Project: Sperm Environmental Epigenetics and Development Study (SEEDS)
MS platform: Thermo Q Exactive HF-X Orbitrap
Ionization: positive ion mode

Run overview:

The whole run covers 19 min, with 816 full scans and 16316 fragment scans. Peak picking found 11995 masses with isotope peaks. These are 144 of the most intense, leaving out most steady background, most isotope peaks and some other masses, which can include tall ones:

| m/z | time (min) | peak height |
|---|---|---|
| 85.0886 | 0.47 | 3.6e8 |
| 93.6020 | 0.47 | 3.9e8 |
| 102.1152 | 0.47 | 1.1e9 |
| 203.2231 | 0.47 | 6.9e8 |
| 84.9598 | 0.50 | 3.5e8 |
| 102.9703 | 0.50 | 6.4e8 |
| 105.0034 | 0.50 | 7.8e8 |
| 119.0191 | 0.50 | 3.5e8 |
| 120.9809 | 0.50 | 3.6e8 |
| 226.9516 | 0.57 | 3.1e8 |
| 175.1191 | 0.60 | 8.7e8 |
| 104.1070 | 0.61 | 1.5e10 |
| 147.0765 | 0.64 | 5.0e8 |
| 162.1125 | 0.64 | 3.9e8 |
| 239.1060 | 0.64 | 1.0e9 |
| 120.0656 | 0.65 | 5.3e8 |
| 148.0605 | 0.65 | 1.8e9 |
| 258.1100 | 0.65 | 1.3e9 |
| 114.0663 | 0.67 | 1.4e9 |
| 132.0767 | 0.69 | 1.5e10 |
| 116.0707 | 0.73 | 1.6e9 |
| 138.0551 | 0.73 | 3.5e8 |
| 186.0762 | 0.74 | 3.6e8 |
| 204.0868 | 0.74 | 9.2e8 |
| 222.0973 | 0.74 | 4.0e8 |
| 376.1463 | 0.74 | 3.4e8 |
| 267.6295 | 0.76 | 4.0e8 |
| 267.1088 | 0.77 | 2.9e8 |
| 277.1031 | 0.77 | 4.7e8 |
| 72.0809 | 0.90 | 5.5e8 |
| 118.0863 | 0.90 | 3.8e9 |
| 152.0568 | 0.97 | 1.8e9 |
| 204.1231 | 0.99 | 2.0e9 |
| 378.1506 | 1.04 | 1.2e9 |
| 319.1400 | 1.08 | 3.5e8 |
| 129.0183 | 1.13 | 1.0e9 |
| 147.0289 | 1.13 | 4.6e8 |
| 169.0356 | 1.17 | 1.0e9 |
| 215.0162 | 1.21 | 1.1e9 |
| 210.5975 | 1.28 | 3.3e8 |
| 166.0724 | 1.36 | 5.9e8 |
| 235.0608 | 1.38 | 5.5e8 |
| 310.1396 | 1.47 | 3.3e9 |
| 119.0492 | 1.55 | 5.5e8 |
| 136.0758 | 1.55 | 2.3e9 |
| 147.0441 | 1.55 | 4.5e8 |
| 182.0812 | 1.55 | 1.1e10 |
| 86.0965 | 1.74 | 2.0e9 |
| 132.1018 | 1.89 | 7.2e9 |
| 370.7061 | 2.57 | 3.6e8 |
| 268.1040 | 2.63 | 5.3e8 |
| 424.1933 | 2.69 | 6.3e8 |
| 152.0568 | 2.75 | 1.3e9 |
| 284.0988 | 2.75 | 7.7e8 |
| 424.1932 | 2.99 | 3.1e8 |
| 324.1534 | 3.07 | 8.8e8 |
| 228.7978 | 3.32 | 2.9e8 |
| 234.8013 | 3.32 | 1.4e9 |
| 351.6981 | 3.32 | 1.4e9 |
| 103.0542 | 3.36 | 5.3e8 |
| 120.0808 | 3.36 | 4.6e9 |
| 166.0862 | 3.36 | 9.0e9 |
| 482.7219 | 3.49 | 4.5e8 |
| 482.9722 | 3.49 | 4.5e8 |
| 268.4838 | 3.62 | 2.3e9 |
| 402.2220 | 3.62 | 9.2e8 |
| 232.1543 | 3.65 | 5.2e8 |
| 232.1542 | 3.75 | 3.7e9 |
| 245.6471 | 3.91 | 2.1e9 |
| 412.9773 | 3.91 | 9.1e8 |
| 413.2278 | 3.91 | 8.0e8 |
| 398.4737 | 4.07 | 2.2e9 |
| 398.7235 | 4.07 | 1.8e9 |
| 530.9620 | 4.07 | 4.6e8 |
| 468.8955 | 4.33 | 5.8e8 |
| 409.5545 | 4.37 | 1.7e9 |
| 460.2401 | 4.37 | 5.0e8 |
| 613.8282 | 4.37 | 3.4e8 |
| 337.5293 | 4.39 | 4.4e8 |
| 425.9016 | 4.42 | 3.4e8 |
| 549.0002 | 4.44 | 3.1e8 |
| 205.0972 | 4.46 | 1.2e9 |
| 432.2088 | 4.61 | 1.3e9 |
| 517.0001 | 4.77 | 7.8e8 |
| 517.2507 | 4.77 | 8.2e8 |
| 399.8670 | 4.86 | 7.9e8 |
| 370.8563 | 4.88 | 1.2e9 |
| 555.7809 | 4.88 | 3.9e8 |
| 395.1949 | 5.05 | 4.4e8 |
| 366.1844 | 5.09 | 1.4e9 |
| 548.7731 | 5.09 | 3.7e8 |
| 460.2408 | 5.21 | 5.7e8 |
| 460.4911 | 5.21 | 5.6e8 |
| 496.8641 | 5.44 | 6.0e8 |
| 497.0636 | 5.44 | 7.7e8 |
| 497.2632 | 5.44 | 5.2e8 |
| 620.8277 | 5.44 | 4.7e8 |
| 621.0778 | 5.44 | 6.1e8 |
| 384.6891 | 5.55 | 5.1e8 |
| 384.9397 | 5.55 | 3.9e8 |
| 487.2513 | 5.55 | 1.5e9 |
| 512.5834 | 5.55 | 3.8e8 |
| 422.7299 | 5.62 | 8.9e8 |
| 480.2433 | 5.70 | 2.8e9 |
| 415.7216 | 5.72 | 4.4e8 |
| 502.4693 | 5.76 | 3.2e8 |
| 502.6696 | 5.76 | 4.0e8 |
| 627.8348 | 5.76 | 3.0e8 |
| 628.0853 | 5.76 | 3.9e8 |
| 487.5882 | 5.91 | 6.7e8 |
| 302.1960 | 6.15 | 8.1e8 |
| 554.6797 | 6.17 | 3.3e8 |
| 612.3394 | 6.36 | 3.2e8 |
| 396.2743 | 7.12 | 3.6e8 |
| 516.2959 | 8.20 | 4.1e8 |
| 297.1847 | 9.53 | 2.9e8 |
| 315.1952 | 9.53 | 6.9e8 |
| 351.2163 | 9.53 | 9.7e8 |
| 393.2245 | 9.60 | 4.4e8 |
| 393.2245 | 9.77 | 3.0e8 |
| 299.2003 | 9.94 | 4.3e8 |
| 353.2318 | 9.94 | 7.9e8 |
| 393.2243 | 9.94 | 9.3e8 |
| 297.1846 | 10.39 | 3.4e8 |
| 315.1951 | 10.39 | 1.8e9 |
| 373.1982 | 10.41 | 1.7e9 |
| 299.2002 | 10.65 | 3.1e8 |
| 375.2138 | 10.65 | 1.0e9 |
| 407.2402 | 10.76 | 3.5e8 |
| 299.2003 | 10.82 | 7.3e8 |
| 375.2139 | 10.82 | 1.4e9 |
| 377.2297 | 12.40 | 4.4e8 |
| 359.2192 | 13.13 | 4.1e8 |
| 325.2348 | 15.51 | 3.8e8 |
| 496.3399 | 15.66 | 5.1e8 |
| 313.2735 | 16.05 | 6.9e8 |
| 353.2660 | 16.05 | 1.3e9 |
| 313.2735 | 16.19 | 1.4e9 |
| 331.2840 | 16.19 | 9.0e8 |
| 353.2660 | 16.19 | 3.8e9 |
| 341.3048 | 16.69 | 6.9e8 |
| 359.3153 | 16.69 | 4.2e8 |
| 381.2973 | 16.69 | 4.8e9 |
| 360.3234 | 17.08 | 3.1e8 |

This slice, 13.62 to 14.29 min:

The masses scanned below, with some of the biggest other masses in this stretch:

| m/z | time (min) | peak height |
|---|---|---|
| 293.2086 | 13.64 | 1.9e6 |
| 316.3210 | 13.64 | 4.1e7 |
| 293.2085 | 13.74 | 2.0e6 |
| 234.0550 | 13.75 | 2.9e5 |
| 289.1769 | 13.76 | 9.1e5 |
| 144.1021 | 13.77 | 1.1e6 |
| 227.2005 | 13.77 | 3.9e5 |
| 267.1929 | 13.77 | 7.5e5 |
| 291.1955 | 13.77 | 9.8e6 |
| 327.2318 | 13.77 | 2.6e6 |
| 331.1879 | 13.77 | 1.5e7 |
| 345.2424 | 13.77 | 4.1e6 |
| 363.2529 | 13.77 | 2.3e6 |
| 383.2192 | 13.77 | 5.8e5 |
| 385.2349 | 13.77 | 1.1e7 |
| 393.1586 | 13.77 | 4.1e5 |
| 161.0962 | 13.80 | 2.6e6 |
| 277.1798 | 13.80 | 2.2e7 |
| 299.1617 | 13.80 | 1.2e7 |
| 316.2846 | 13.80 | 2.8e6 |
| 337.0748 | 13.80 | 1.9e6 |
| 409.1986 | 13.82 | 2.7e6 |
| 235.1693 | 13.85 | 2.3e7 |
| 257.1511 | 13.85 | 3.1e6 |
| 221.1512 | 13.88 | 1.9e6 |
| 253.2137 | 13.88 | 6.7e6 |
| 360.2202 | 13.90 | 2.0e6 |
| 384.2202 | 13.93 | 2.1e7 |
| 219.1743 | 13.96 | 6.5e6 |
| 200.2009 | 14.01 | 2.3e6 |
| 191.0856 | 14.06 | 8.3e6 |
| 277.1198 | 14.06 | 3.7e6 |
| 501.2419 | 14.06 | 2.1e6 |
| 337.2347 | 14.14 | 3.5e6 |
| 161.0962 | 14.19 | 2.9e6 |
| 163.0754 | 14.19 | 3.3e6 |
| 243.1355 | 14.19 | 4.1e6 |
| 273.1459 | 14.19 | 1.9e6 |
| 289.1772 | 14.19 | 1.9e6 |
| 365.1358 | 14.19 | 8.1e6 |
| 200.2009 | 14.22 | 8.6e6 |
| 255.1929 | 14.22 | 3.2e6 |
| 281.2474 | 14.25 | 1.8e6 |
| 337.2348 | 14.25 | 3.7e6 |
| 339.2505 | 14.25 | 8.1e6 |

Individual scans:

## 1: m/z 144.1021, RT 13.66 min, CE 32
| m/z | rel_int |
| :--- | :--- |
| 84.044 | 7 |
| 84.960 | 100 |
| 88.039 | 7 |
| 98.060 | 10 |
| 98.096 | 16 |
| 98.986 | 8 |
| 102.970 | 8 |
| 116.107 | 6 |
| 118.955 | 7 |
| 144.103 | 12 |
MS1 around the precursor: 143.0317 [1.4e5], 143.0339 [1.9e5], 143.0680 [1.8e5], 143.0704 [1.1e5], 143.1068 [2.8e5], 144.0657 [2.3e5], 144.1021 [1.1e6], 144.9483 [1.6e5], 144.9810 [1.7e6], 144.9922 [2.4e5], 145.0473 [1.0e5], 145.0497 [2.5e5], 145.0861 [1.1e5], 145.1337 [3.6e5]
Ion formula C7H14NO2+; adduct and structure open. Some main peaks are unassigned, so the spectrum may be mixed.

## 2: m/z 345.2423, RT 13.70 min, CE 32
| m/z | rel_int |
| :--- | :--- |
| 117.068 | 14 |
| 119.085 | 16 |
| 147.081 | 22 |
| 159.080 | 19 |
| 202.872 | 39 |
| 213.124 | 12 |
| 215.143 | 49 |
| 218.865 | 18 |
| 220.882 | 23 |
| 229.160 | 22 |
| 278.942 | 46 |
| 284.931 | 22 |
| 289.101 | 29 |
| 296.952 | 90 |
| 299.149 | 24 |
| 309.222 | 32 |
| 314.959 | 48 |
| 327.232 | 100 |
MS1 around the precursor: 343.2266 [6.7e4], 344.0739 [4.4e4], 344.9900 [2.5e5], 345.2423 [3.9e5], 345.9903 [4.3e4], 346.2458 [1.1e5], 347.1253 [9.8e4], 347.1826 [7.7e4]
Tentative composition C22H33O3+.

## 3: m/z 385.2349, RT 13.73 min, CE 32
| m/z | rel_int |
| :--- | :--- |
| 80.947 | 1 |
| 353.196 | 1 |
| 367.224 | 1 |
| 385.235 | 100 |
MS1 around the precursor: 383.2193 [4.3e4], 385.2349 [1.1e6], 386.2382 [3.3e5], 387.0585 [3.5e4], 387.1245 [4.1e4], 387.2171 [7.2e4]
Ion formula C22H34NaO4+; adduct and structure open. This ion alone may not settle the call.

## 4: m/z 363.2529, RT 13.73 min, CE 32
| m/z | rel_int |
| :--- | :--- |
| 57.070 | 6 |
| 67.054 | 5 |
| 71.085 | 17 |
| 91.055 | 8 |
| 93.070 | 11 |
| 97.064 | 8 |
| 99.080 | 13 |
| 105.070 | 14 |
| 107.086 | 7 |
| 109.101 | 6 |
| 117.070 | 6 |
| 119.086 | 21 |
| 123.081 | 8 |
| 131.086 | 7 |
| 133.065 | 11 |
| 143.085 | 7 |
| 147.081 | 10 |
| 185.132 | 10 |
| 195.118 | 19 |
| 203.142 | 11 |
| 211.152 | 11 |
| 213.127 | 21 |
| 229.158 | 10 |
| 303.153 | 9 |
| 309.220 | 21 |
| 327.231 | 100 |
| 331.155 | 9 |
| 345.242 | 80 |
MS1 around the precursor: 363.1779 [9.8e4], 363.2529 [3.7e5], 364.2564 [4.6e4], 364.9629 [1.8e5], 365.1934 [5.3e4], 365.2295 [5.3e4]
Ion formula C22H35O4+; adduct and structure open.
Peak formulas, by exact mass:
- 57.070 C4H9+
- 67.054 C5H7+
- 71.085 C5H11+
- 91.055 C7H7+
- 93.070 C7H9+
- 97.064 C6H9O+
- 99.080 C6H11O+
- 105.070 C8H9+
- 107.086 C8H11+
- 109.101 C8H13+
- 117.070 C9H9+
- 119.086 C9H11+
- 123.081 C8H11O+
- 131.086 C10H11+
- 133.065 C9H9O+
- 143.085 C11H11+
- 147.081 C10H11O+
- 185.132 C14H17+
- 195.118 C15H15+
- 229.158 C16H21O+
- 327.231 C22H31O2+ (loss of 2 H2O)
- 345.242 C22H33O3+ (loss of H2O)

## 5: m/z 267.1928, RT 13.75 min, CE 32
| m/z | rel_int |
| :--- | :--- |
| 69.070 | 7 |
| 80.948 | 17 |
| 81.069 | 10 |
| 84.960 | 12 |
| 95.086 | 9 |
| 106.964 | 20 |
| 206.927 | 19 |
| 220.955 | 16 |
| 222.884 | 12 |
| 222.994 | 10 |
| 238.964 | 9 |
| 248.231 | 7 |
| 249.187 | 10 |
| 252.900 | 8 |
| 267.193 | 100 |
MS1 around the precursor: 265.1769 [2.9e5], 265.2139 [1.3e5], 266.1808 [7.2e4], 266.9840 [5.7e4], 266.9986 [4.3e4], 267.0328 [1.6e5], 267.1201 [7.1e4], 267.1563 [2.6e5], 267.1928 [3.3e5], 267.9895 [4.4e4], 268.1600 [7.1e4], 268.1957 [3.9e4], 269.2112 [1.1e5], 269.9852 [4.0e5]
Reads as inorganic or metal-containing ion. The spectrum may be mixed.

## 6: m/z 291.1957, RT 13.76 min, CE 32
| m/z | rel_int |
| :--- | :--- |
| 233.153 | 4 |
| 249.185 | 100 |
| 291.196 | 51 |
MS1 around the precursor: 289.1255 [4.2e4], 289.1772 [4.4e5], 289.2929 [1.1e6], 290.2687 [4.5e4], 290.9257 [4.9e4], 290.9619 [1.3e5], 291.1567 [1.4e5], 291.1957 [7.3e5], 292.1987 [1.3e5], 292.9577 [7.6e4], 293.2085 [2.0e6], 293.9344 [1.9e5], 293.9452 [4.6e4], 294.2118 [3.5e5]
Ion formula C18H27O3+; adduct and structure open.
Peak formulas, by exact mass:
- 233.153 C15H21O2+ (loss of C3H6O)
- 249.185 C16H25O2+ (loss of C2H2O)
- 291.196 precursor

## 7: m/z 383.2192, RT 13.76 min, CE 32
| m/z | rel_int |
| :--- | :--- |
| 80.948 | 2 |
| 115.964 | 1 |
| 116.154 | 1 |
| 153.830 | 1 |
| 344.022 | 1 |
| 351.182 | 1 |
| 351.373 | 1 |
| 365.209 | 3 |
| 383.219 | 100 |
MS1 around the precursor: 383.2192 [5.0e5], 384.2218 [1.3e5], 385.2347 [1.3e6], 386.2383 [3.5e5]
Tentative composition C22H32NaO4+. A better scan would help confirm this.

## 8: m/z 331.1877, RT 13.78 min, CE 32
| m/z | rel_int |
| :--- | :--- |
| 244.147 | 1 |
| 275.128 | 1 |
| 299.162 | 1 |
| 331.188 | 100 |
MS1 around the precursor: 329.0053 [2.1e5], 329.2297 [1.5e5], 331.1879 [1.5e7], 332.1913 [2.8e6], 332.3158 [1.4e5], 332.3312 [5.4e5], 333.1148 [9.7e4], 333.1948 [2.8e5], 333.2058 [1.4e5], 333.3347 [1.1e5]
Tentative composition C18H28NaO4+.

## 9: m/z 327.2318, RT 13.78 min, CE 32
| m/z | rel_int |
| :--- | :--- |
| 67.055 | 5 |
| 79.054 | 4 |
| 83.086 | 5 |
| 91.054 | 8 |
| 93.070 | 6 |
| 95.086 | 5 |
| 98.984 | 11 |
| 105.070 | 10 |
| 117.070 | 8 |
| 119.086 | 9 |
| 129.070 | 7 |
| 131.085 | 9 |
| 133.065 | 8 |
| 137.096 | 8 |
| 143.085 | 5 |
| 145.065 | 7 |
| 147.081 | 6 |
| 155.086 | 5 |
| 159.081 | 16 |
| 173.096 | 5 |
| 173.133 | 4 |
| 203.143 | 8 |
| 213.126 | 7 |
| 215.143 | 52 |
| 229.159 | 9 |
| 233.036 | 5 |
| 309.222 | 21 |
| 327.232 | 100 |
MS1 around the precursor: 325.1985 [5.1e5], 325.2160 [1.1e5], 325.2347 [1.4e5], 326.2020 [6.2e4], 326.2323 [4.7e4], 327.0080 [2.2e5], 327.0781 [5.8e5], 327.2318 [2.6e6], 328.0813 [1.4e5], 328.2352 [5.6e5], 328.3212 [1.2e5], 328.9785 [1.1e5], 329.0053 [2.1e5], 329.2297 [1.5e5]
Elutes with scan 4, and together they fit one molecule, C22H34O4, as [M+H]+ there and [M+H-2H2O]+ here. The ion is then C22H31O2+.
Peak formulas, by exact mass:
- 67.055 C5H7+
- 79.054 C6H7+
- 83.086 C6H11+
- 91.054 C7H7+
- 93.070 C7H9+
- 95.086 C7H11+
- 105.070 C8H9+
- 117.070 C9H9+
- 119.086 C9H11+
- 129.070 C10H9+
- 131.085 C10H11+
- 133.065 C9H9O+
- 137.096 C9H13O+
- 143.085 C11H11+
- 145.065 C10H9O+
- 147.081 C10H11O+
- 155.086 C12H11+
- 159.081 C11H11O+
- 173.096 C12H13O+
- 173.133 C13H17+
- 203.143 C14H19O+
- 215.143 C15H19O+
- 229.159 C16H21O+ (loss of C6H10O)
- 309.222 C22H29O+ (loss of H2O)
- 327.232 precursor

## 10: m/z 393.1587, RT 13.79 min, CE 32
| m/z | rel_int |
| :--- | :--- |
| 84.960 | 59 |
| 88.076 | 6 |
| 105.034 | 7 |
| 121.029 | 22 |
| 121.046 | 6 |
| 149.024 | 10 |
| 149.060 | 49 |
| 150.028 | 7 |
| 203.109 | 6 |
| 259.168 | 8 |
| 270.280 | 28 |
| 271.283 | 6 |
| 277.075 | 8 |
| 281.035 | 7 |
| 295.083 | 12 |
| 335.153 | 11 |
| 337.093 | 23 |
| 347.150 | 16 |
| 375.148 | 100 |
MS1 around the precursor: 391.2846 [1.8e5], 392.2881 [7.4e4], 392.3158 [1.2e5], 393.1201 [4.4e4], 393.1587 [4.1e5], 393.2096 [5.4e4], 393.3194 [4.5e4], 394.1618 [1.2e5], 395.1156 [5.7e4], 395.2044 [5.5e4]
Neutral losses: H2O to 375.148. Fragments with one fitting formula: 88.076 C4H10NO+. No confident formula. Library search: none.

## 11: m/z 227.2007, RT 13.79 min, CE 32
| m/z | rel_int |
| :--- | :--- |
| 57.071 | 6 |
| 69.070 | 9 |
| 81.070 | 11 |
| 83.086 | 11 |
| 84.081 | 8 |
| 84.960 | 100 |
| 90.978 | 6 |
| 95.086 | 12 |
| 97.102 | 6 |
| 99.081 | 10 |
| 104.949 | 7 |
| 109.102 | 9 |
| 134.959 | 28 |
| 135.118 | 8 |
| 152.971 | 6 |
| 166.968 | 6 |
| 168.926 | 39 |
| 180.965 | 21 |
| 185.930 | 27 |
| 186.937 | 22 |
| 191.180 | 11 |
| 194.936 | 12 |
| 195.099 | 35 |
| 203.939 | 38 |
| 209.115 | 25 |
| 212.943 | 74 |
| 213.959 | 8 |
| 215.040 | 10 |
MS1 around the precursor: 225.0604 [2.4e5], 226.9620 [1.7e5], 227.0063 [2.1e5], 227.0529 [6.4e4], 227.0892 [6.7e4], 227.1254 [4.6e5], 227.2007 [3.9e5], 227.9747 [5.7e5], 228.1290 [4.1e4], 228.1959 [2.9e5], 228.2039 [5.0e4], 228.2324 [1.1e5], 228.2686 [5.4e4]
Tentative composition C14H27O2+. This ion alone may not settle the call. Some main peaks are unassigned, so the spectrum may be mixed. The spectrum may be mixed.

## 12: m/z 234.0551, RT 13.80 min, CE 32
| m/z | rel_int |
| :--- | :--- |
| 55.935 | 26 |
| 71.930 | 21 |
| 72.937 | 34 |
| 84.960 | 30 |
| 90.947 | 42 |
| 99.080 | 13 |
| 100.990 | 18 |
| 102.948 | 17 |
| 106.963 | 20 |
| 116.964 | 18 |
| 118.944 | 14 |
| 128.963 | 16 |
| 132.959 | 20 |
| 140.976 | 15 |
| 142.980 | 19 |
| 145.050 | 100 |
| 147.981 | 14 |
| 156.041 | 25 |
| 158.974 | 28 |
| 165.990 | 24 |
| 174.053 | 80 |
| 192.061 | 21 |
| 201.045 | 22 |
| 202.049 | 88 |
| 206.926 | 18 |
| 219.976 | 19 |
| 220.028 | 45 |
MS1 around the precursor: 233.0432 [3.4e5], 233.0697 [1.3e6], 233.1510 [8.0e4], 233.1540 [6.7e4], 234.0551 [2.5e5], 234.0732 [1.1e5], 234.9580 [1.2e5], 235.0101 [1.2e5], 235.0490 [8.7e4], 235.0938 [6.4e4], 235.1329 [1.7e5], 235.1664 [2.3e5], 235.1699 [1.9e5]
Fragments with one fitting formula: 145.050 C6H9O4+, 99.080 C6H11O+. No confident formula. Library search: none.

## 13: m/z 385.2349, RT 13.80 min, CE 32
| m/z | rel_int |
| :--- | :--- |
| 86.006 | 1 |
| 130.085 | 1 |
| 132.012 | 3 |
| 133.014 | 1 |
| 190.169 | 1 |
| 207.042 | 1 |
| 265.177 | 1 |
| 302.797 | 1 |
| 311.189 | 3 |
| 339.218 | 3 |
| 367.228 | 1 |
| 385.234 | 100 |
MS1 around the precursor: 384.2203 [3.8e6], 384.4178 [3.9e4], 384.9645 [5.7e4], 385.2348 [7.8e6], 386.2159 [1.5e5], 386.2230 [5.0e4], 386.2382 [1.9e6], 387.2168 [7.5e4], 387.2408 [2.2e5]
Appears at about the same time as scan 4, and the two masses fit one molecule, C22H34O4, as [M+H]+ there and [M+Na]+ here. So this ion is probably C22H34NaO4+.

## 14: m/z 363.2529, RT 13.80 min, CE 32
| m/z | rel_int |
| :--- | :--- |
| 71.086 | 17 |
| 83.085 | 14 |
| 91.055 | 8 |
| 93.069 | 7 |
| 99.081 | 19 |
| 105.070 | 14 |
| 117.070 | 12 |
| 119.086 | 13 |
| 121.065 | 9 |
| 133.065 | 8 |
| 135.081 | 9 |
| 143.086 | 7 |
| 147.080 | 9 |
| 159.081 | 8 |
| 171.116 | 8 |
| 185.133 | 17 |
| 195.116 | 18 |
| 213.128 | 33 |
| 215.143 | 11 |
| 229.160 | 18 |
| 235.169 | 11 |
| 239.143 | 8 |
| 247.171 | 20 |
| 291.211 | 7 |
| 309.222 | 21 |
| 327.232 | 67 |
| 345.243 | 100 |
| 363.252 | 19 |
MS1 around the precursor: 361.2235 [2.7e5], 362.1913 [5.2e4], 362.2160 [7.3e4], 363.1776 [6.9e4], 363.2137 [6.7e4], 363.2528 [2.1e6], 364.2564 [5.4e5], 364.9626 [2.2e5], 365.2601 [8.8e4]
Ion formula C22H35O4+; adduct and structure open.
Peak formulas, by exact mass:
- 71.086 C5H11+
- 83.085 C6H11+
- 91.055 C7H7+
- 93.069 C7H9+
- 99.081 C6H11O+
- 105.070 C8H9+
- 117.070 C9H9+
- 119.086 C9H11+
- 121.065 C8H9O+
- 133.065 C9H9O+
- 135.081 C9H11O+
- 143.086 C11H11+
- 147.080 C10H11O+
- 159.081 C11H11O+
- 171.116 C13H15+
- 185.133 C14H17+
- 195.116 C15H15+
- 215.143 C15H19O+
- 235.169 C15H23O2+
- 291.211 C22H27+
- 309.222 C22H29O+ (loss of 3 H2O)
- 327.232 C22H31O2+ (loss of 2 H2O)
- 345.243 C22H33O3+ (loss of H2O)
- 363.252 precursor

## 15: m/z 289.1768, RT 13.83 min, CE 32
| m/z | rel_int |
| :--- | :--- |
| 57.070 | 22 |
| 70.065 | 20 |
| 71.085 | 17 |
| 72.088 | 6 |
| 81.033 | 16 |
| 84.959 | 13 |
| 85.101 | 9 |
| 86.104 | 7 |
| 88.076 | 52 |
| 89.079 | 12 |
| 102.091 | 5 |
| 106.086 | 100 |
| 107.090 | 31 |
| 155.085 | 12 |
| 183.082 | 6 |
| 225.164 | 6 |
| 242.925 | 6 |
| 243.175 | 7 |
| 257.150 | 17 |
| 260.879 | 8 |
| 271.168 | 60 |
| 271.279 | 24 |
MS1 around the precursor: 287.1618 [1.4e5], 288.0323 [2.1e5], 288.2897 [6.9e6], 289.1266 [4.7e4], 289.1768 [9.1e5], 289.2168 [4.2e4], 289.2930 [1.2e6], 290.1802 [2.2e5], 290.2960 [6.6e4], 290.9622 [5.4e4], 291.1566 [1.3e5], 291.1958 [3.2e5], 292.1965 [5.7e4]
Fragments with one fitting formula: 106.086 C4H12NO2+, 88.076 C4H10NO+, 85.101 C6H13+, 81.033 C5H5O+, 71.085 C5H11+, 70.065 C4H8N+, 57.070 C4H9+. No confident formula. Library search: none. The spectrum may be mixed.

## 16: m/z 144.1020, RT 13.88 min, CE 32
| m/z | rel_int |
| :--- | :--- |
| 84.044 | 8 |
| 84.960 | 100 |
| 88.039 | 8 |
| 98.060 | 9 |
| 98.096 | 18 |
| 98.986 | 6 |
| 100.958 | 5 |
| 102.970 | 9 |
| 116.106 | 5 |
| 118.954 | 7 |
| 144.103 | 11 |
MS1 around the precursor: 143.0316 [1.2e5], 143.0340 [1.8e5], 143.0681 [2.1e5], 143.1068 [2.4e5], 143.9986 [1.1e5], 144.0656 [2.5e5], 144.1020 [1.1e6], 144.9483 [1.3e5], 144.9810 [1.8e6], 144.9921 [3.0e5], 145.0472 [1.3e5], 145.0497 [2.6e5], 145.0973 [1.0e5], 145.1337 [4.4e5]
Ion formula C7H14NO2+; adduct and structure open. Some main peaks are unassigned, so the spectrum may be mixed.

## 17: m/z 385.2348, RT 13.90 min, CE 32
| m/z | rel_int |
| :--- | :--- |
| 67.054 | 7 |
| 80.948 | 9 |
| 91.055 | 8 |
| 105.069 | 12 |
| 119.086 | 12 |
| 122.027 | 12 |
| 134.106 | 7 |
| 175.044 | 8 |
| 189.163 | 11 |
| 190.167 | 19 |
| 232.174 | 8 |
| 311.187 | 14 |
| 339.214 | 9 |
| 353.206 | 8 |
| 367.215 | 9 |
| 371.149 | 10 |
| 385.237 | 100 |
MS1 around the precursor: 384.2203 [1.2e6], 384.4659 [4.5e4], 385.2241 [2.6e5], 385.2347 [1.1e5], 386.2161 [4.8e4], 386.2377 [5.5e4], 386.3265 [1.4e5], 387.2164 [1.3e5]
Comes out with scan 4, and the two masses fit one molecule, C22H34O4, as [M+H]+ there and [M+Na]+ here. That would make the ion C22H34NaO4+.

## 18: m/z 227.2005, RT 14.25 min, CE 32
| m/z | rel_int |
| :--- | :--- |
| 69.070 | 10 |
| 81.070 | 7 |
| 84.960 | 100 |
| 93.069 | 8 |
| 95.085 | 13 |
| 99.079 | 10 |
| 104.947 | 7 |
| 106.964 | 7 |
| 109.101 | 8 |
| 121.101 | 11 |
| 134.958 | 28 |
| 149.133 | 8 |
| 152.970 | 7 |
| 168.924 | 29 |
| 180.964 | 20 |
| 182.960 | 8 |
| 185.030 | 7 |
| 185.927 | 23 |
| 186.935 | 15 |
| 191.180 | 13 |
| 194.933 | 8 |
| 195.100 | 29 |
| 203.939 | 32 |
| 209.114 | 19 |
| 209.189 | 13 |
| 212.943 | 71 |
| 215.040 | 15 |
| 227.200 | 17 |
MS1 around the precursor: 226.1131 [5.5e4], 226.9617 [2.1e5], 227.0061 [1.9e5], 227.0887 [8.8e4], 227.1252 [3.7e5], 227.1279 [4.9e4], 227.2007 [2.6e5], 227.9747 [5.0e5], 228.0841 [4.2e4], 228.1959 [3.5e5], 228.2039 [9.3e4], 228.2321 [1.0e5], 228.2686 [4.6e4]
Tentative composition C14H27O2+. This ion alone may not settle the call. Some main peaks are unassigned, so the spectrum may be mixed. The spectrum may be mixed.

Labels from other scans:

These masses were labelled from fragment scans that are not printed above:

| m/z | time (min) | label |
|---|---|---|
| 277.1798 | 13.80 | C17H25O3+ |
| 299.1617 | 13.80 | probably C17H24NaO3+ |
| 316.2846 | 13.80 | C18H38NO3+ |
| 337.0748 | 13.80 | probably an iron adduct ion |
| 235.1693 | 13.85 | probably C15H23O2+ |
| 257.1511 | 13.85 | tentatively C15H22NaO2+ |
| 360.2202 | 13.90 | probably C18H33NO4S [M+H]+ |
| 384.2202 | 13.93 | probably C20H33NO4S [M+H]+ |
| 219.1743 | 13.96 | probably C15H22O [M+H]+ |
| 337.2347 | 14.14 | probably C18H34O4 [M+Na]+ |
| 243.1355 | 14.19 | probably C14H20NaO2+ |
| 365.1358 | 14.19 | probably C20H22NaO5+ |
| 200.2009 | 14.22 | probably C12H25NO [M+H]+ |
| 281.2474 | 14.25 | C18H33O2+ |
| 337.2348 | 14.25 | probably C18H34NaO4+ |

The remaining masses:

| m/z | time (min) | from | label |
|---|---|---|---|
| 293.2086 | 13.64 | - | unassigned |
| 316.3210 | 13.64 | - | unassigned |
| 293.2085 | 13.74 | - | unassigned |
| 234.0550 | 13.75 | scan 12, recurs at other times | unassigned (perhaps background, or a peak's tail) |
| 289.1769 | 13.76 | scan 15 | unassigned |
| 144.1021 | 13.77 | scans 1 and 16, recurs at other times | probably C7H14NO2+ (the spectrum may be mixed) (perhaps background, or a peak's tail) |
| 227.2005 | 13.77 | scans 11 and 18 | tentatively C14H27O2+ (the spectrum may be mixed) |
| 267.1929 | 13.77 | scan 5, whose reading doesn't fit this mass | unassigned |
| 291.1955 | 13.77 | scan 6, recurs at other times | C18H27O3+ (perhaps background, or a peak's tail) |
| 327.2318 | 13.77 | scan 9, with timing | probably [M+H-2H2O]+ of the molecule that gives 363.2529 (C22H34O4) |
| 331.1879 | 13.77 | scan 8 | tentatively C18H28NaO4+ |
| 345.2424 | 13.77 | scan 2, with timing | probably [M+H-H2O]+ of the molecule that gives 363.2529 (C22H34O4) |
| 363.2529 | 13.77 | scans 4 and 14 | C22H35O4+, which with 385.2349, 345.2424 and 327.2318 fits [M+H]+ of C22H34O4 |
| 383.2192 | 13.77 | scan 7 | tentatively C22H32NaO4+ |
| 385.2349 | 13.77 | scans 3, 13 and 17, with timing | probably [M+Na]+ of the molecule that gives 363.2529 (C22H34O4) |
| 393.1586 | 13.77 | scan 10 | unassigned |
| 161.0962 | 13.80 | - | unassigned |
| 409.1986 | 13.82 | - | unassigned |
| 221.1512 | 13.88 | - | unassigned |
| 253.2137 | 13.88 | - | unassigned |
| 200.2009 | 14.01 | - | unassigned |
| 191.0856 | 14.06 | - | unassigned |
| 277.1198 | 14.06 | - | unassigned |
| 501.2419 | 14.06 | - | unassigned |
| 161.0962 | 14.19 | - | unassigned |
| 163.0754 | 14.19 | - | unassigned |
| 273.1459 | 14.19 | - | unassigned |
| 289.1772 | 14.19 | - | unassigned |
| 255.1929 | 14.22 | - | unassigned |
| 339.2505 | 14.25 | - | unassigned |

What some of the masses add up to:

- At 13.77 min, 4 masses probably come from one molecule, C22H34O4: 363.2529 [M+H]+, 385.2349 [M+Na]+, 345.2424 [M+H-H2O]+ and 327.2318 [M+H-2H2O]+.